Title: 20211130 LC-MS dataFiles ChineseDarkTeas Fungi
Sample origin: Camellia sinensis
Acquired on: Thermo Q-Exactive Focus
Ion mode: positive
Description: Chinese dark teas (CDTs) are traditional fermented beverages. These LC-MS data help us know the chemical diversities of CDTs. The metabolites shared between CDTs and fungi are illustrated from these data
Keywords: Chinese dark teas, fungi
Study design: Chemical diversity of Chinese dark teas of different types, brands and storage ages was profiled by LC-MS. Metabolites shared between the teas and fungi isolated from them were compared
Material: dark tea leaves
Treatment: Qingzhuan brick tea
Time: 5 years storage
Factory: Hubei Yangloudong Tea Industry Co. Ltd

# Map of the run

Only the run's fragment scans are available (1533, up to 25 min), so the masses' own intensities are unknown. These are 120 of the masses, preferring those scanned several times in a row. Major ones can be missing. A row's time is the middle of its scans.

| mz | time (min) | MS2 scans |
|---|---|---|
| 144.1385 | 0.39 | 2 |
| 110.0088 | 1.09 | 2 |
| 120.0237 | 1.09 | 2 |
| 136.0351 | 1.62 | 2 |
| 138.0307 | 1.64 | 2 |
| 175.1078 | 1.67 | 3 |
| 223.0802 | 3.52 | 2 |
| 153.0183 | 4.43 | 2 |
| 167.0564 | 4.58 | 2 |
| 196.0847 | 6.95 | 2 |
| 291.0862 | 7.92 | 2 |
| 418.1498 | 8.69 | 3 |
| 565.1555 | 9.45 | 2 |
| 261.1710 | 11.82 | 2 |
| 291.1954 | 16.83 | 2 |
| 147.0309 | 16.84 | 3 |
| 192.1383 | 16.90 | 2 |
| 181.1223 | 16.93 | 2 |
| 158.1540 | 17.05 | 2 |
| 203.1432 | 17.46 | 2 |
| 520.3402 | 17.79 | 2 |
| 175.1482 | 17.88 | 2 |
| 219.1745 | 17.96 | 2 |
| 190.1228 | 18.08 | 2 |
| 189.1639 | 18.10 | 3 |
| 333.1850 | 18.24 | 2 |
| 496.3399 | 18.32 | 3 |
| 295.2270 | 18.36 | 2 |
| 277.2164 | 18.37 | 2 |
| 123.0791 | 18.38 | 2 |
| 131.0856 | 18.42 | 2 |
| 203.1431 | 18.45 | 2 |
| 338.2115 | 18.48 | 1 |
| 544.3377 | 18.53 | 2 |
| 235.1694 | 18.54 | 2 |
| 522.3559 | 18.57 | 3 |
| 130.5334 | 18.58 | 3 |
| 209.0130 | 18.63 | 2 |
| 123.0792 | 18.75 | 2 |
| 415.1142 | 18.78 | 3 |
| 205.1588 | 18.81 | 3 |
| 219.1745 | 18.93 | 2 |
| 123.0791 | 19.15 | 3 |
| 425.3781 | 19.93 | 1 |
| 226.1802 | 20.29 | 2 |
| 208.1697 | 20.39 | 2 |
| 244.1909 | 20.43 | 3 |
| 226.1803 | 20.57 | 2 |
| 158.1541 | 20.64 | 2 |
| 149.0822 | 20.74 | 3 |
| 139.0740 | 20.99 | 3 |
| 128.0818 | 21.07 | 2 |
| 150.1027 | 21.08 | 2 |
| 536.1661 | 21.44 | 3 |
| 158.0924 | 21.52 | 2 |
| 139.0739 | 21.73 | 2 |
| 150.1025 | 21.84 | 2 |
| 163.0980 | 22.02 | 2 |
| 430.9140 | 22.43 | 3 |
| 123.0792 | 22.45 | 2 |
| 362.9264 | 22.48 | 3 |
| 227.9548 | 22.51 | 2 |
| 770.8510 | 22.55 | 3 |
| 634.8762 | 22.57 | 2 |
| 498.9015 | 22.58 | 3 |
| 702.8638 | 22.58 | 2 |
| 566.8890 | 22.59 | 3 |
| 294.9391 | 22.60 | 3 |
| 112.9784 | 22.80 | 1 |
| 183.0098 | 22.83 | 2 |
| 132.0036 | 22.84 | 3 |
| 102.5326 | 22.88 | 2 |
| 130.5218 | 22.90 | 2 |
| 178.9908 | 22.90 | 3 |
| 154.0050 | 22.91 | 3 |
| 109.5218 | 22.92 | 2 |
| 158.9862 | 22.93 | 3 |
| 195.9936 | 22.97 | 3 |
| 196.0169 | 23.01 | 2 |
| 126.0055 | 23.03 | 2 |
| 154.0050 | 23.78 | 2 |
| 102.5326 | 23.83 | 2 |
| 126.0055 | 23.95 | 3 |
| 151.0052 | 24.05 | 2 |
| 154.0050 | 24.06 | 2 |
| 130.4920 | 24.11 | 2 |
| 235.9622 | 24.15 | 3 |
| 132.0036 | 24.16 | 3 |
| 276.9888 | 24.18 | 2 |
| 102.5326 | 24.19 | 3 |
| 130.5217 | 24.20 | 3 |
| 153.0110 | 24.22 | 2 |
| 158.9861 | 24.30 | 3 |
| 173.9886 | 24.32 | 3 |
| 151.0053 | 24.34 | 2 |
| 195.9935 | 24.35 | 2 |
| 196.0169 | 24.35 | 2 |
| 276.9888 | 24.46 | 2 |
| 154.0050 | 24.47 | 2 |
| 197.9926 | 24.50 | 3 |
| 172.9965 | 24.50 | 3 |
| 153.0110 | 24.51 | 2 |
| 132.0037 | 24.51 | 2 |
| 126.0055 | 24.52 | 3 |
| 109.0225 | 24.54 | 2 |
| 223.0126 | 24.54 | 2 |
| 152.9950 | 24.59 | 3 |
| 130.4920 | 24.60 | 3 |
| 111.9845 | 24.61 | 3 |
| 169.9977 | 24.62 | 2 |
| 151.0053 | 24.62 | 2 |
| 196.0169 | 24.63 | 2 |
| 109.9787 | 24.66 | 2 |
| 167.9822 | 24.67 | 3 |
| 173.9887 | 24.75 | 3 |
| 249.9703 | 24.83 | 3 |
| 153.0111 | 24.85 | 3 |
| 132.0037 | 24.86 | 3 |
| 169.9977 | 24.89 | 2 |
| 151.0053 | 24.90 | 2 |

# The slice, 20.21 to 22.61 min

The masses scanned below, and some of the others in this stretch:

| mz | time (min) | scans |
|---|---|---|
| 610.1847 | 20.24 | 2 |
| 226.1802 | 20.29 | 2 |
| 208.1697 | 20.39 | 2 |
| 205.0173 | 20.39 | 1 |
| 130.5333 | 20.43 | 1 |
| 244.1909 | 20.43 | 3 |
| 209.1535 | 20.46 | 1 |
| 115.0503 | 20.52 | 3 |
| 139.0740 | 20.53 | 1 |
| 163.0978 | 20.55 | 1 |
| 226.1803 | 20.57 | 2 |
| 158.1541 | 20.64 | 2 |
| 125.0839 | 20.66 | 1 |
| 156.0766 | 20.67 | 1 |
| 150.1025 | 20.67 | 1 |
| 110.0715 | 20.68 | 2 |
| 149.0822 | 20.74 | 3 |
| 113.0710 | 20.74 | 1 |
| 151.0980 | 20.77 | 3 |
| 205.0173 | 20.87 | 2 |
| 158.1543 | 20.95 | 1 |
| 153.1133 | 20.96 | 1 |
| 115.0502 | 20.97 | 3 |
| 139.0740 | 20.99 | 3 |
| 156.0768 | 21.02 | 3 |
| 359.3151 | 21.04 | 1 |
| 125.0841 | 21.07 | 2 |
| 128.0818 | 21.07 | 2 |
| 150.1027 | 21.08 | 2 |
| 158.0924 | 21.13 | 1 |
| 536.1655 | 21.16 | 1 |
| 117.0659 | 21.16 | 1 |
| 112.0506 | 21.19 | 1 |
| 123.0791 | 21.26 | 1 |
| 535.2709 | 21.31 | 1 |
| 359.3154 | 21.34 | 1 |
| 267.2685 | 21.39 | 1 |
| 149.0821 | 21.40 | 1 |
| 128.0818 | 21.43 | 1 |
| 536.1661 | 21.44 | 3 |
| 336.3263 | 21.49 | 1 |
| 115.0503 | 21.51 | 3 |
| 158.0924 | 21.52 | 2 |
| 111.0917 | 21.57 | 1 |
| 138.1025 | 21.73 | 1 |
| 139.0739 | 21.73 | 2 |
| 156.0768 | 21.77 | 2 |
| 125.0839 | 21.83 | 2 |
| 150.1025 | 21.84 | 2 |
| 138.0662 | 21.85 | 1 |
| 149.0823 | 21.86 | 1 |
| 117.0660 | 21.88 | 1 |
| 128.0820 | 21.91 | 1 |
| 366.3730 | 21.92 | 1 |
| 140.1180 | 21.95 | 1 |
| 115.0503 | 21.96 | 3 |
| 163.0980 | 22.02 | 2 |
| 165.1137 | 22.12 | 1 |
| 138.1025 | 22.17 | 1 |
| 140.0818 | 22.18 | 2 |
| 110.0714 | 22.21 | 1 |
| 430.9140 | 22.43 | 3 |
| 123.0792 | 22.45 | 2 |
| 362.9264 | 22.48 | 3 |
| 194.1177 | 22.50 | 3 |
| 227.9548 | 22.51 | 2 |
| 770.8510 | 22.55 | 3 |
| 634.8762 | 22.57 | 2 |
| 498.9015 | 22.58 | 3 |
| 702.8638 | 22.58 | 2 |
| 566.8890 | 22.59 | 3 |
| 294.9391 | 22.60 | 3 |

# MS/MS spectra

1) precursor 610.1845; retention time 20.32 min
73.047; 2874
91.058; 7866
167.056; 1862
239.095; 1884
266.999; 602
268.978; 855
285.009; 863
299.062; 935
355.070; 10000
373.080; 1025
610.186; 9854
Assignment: Reads as siloxane background ion.

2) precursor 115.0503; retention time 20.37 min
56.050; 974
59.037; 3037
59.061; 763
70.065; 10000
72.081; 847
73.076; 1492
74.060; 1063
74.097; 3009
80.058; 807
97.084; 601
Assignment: Ion formula probably C4H7N2O2+.

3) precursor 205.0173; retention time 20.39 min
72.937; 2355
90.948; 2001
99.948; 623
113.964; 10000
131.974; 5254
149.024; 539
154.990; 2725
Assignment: Reads as inorganic or metal-containing ion.

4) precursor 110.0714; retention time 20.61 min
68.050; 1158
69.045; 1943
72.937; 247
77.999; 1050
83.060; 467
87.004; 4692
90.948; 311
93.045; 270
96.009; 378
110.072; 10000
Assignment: Ion formula probably C5H8N3+.

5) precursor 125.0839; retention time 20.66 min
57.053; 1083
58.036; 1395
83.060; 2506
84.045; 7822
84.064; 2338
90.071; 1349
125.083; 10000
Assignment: Small ions: 84.045 C4H6NO+, 83.060 C4H7N2+. Often a marker: 84.045 (glutamate or glutamine fragment); isomers are possible.

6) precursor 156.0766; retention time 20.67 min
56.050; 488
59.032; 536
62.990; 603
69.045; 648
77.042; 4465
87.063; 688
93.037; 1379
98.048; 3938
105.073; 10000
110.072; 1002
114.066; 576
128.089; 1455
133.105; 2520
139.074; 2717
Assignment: Ion formula probably C6H10N3O2+. A better scan would help confirm this. Much of the strong signal is not assigned to this ion.

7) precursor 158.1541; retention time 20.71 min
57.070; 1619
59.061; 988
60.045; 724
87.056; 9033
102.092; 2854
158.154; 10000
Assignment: Ion C9H20NO+, likely [M+H]+ of C9H19NO; structure open.

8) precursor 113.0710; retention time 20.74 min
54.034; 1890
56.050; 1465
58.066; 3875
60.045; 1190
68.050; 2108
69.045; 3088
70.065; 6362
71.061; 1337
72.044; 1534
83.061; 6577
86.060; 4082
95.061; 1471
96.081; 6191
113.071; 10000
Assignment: Ion C5H9N2O+, likely [M+H]+ of C5H8N2O; structure open.
Peaks:
m/z 54.034 C3H4N+
m/z 56.050 C3H6N+
m/z 58.066 C3H8N+
m/z 60.045 C2H6NO+
m/z 68.050 C4H6N+
m/z 69.045 C3H5N2+
m/z 70.065 C4H8N+
m/z 71.061 C3H7N2+
m/z 72.044 C3H6NO+
m/z 83.061 C4H7N2+
m/z 86.060 C4H8NO+
m/z 95.061 C5H7N2+
m/z 113.071 precursor

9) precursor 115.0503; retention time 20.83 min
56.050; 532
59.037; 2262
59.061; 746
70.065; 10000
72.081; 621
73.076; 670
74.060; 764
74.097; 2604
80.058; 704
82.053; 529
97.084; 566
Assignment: Ion formula probably C4H7N2O2+.

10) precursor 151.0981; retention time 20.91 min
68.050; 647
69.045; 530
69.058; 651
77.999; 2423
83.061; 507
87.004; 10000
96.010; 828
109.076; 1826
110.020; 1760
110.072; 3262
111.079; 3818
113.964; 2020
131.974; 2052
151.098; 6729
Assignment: The ion is C7H11N4+. A better scan would help confirm this.

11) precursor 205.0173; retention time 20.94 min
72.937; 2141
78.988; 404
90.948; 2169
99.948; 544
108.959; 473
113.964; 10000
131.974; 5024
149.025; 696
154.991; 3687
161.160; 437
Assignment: Reads as inorganic or metal-containing ion.

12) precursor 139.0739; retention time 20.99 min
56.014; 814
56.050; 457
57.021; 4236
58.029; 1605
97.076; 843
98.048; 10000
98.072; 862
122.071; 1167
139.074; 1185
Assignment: Small ions: 122.071 C6H8N3+, 98.072 C4H8N3+, 97.076 C5H9N2+.

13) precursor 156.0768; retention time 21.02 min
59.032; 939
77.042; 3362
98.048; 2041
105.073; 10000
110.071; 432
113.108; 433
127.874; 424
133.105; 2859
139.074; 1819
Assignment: Ion formula probably C6H10N3O2+. A better scan would help confirm this. Much of the strong signal is not assigned to this ion.

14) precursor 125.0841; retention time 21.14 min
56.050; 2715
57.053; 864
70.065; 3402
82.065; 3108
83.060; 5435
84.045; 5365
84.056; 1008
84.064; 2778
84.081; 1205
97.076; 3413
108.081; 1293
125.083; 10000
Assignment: Small ions: 108.081 C7H10N+, 97.076 C5H9N2+, 84.081 C5H10N+, 84.056 C3H6N3+, 84.045 C4H6NO+, 83.060 C4H7N2+, 82.065 C5H8N+, 70.065 C4H8N+, 56.050 C3H6N+. Often a marker: 84.081 (lysine or pipecolate immonium), 84.045 (glutamate or glutamine fragment), 70.065 (proline immonium); isomers are possible.

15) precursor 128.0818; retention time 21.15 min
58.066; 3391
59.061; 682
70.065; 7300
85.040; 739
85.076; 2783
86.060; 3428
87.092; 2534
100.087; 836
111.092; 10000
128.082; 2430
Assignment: Ion formula probably C5H10N3O+.
Peaks:
m/z 58.066 C3H8N+
m/z 59.061 C2H7N2+
m/z 70.065 C4H8N+
m/z 85.040 C3H5N2O+
m/z 85.076 C4H9N2+
m/z 86.060 C4H8NO+
m/z 100.087 C4H10N3+
m/z 128.082 precursor

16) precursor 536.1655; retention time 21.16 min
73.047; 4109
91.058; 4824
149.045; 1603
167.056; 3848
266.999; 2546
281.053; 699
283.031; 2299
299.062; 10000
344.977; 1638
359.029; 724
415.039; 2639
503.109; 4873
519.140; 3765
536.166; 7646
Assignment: Reads as siloxane background ion.

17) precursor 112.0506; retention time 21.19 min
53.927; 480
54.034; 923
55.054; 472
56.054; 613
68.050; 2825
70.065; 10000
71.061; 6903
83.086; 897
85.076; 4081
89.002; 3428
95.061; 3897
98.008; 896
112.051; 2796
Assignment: Ion formula probably C4H6N3O+.

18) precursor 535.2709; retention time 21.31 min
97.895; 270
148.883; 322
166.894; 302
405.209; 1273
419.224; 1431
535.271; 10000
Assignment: Ion formula probably C33H35N4O3+.
Peaks:
m/z 419.224 C28H27N4+
m/z 535.271 precursor

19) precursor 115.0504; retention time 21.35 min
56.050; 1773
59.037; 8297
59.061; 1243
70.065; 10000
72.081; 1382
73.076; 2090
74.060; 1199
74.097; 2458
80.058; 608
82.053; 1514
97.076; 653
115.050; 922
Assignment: Ion formula probably C4H7N2O2+.

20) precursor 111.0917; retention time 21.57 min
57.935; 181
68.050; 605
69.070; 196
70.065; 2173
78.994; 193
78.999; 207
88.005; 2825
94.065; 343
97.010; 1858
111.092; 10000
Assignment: The ion is C6H11N2+.

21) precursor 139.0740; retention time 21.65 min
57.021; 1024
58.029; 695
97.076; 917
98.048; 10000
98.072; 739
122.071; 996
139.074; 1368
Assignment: Small ions: 122.071 C6H8N3+, 98.072 C4H8N3+, 97.076 C5H9N2+.

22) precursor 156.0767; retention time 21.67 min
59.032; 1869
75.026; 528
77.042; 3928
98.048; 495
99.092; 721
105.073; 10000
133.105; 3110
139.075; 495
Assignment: Ion formula probably C6H10N3O2+. Much of the strong signal is not assigned to this ion.

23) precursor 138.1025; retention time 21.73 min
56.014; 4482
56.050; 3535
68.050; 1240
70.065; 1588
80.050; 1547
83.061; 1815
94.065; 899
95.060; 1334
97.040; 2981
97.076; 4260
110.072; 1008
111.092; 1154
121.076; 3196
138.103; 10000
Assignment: The ion is C7H12N3+.
Peaks:
m/z 56.050 C3H6N+
m/z 68.050 C4H6N+
m/z 70.065 C4H8N+
m/z 80.050 C5H6N+
m/z 83.061 C4H7N2+
m/z 94.065 C6H8N+
m/z 95.060 C5H7N2+
m/z 97.076 C5H9N2+
m/z 110.072 C5H8N3+
m/z 111.092 C6H11N2+
m/z 121.076 C7H9N2+
m/z 138.103 precursor

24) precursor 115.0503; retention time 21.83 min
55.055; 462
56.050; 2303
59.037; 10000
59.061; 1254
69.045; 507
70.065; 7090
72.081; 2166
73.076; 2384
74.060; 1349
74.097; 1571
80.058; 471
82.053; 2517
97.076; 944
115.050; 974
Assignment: Ion formula probably C4H7N2O2+.

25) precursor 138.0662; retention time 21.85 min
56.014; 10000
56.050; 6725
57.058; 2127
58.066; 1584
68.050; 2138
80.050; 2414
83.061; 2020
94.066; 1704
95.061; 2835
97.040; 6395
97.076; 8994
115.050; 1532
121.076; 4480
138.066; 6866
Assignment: Ion formula probably C6H8N3O+.
Peaks:
m/z 56.014 C2H2NO+
m/z 56.050 C3H6N+
m/z 68.050 C4H6N+
m/z 80.050 C5H6N+
m/z 83.061 C4H7N2+
m/z 95.061 C5H7N2+
m/z 97.040 C4H5N2O+
m/z 138.066 precursor

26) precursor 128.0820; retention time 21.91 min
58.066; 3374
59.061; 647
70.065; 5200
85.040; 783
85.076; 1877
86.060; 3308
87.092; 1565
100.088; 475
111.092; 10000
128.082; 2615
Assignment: Ion formula probably C5H10N3O+.
Peaks:
m/z 58.066 C3H8N+
m/z 59.061 C2H7N2+
m/z 70.065 C4H8N+
m/z 85.040 C3H5N2O+
m/z 85.076 C4H9N2+
m/z 86.060 C4H8NO+
m/z 100.088 C4H10N3+
m/z 128.082 precursor

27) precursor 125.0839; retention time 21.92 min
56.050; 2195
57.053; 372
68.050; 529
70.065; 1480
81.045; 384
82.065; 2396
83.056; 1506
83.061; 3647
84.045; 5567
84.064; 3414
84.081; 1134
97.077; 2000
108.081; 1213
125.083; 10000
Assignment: Small ions: 108.081 C7H10N+, 97.077 C5H9N2+, 84.081 C5H10N+, 84.045 C4H6NO+, 83.061 C4H7N2+, 82.065 C5H8N+, 81.045 C4H5N2+, 70.065 C4H8N+, 68.050 C4H6N+, 56.050 C3H6N+. Often a marker: 84.081 (lysine or pipecolate immonium), 84.045 (glutamate or glutamine fragment), 70.065 (proline immonium); isomers are possible.

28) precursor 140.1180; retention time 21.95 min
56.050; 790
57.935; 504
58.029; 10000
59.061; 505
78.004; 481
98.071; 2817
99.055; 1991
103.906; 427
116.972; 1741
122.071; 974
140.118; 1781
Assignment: Ion formula probably C7H14N3+. The call may need more than this one scan. Much of the strong signal is not assigned to this ion.

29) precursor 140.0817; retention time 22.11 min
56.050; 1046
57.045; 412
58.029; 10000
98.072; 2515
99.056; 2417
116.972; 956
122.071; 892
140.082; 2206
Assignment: Ion C6H10N3O+, likely [M+H]+ of C6H9N3O; structure open.
Candidates for C6H9N3O [M+H]+, with the chance of each:
2-methoxy-4,6-dimethyl-1,3,5-triazine, COc1nc(C)nc(C)n1 (0.15)
something else (0.85)
Peaks:
m/z 56.050 C3H6N+
m/z 57.045 C2H5N2+
m/z 58.029 C2H4NO+
m/z 98.072 C4H8N3+
m/z 99.056 C4H7N2O+
m/z 122.071 C6H8N3+
m/z 140.082 precursor

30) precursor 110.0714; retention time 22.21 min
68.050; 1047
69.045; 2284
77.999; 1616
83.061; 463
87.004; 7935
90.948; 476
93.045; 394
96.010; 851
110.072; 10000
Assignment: Ion C5H8N3+, likely [M+H]+ of C5H7N3; structure open.

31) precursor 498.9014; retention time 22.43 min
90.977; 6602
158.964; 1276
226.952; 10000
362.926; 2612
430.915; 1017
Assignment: Reads as salt cluster ion.

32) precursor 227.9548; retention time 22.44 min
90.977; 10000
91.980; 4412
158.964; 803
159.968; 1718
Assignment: Reads as inorganic or metal-containing ion.

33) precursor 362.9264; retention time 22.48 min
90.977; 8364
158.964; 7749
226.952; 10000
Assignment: Reads as salt cluster ion.

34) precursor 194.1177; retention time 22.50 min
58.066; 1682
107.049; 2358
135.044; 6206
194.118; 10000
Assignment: Tentatively (4-carboxyphenyl)methyl-trimethylazanium, C[N+](C)(C)Cc1ccc(C(=O)O)cc1 or a related isomer (C11H16NO2, [M]+).
Candidates for C11H16NO2 [M]+, with the chance of each:
(4-carboxyphenyl)methyl-trimethylazanium, C[N+](C)(C)Cc1ccc(C(=O)O)cc1 (0.35)
(3-carboxyphenyl)methyl-trimethylazanium, C[N+](C)(C)Cc1cccc(C(=O)O)c1 (0.06)
something else (0.59)
Peaks:
m/z 58.066 C3H8N+
m/z 107.049 C7H7O+
m/z 135.044 C8H7O2+
m/z 194.118 precursor

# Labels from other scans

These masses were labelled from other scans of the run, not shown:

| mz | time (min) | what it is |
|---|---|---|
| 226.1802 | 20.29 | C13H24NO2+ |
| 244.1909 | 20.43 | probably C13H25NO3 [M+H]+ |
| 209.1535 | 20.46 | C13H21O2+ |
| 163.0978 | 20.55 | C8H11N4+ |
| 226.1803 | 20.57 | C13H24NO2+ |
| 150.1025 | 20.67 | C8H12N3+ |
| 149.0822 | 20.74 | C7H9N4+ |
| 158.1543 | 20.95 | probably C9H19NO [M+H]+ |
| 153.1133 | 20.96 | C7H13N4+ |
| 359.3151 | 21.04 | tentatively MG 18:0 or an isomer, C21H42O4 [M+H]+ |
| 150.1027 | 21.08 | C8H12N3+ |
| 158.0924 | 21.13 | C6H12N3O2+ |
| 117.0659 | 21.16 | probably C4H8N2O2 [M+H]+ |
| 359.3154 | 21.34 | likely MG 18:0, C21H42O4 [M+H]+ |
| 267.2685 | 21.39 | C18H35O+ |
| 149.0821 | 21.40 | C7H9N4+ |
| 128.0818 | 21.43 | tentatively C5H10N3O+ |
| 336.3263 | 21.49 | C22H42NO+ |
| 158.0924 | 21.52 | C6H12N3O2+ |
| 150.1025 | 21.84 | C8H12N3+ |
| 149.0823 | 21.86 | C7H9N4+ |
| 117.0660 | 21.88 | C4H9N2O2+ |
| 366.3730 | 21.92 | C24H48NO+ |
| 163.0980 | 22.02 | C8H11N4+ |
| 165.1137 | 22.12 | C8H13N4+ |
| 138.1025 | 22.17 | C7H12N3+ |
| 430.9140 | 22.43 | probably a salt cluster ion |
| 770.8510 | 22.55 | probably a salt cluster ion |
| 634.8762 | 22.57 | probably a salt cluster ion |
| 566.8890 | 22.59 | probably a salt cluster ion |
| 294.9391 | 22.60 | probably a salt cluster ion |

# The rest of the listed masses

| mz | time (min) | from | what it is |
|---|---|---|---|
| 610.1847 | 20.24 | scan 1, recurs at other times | probably a siloxane background ion (perhaps background, or a peak's tail) |
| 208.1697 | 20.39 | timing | probably [M+H-2H2O]+ of the molecule that gives 244.1909 (C13H25NO3) |
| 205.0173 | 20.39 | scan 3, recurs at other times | probably an inorganic or metal-containing ion (perhaps background, or a peak's tail) |
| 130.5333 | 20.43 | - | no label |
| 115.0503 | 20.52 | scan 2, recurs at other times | tentatively C4H7N2O2+ (perhaps background, or a peak's tail) |
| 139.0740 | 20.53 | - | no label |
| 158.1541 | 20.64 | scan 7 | probably C9H19NO [M+H]+ |
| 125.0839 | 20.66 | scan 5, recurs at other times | no label (perhaps background, or a peak's tail) |
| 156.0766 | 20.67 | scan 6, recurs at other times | tentatively C6H10N3O2+ (the spectrum may be mixed) (perhaps background, or a peak's tail) |
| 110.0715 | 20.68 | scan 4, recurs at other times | tentatively C5H8N3+ (perhaps background, or a peak's tail) |
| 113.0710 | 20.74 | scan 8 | probably C5H8N2O [M+H]+ |
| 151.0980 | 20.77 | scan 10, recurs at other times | probably C7H11N4+ (perhaps background, or a peak's tail) |
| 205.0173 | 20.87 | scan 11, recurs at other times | probably an inorganic or metal-containing ion (perhaps background, or a peak's tail) |
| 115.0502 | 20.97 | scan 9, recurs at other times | tentatively C4H7N2O2+ (perhaps background, or a peak's tail) |
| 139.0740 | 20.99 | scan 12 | no label |
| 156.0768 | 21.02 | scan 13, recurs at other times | tentatively C6H10N3O2+ (the spectrum may be mixed) (perhaps background, or a peak's tail) |
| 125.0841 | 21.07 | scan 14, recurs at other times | no label (perhaps background, or a peak's tail) |
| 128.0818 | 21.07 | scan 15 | tentatively C5H10N3O+ |
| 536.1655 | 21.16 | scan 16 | probably a siloxane background ion |
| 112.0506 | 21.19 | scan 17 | tentatively C4H6N3O+ |
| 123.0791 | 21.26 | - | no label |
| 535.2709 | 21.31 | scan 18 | tentatively C33H35N4O3+ |
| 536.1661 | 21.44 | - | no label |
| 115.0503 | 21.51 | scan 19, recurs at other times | tentatively C4H7N2O2+ (perhaps background, or a peak's tail) |
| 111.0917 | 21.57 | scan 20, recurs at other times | probably C6H11N2+ (perhaps background, or a peak's tail) |
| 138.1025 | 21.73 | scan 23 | C7H12N3+ |
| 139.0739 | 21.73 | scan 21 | no label |
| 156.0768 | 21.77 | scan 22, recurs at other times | tentatively C6H10N3O2+ (the spectrum may be mixed) (perhaps background, or a peak's tail) |
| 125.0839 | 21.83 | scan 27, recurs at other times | no label (perhaps background, or a peak's tail) |
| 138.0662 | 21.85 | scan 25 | tentatively C6H8N3O+ |
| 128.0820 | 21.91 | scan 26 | tentatively C5H10N3O+ |
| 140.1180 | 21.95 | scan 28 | tentatively C7H14N3+ (the spectrum may be mixed) |
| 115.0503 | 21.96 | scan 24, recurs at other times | tentatively C4H7N2O2+ (perhaps background, or a peak's tail) |
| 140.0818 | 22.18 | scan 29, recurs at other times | probably C6H9N3O [M+H]+ (perhaps background, or a peak's tail) |
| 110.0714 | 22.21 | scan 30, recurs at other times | probably C5H7N3 [M+H]+ (perhaps background, or a peak's tail) |
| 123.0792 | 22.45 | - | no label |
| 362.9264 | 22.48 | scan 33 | probably a salt cluster ion |
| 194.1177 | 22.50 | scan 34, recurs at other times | tentatively (4-carboxyphenyl)methyl-trimethylazanium or an isomer, C11H16NO2 [M]+, usually a lab contaminant (perhaps background, or a peak's tail) |
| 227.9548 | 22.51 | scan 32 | probably an inorganic or metal-containing ion |
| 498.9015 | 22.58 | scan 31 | probably a salt cluster ion |
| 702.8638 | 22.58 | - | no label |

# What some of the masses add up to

- At 20.43 min, 2 masses probably come from one molecule, C13H25NO3: 244.1909 [M+H]+ and 208.1697 [M+H-2H2O]+.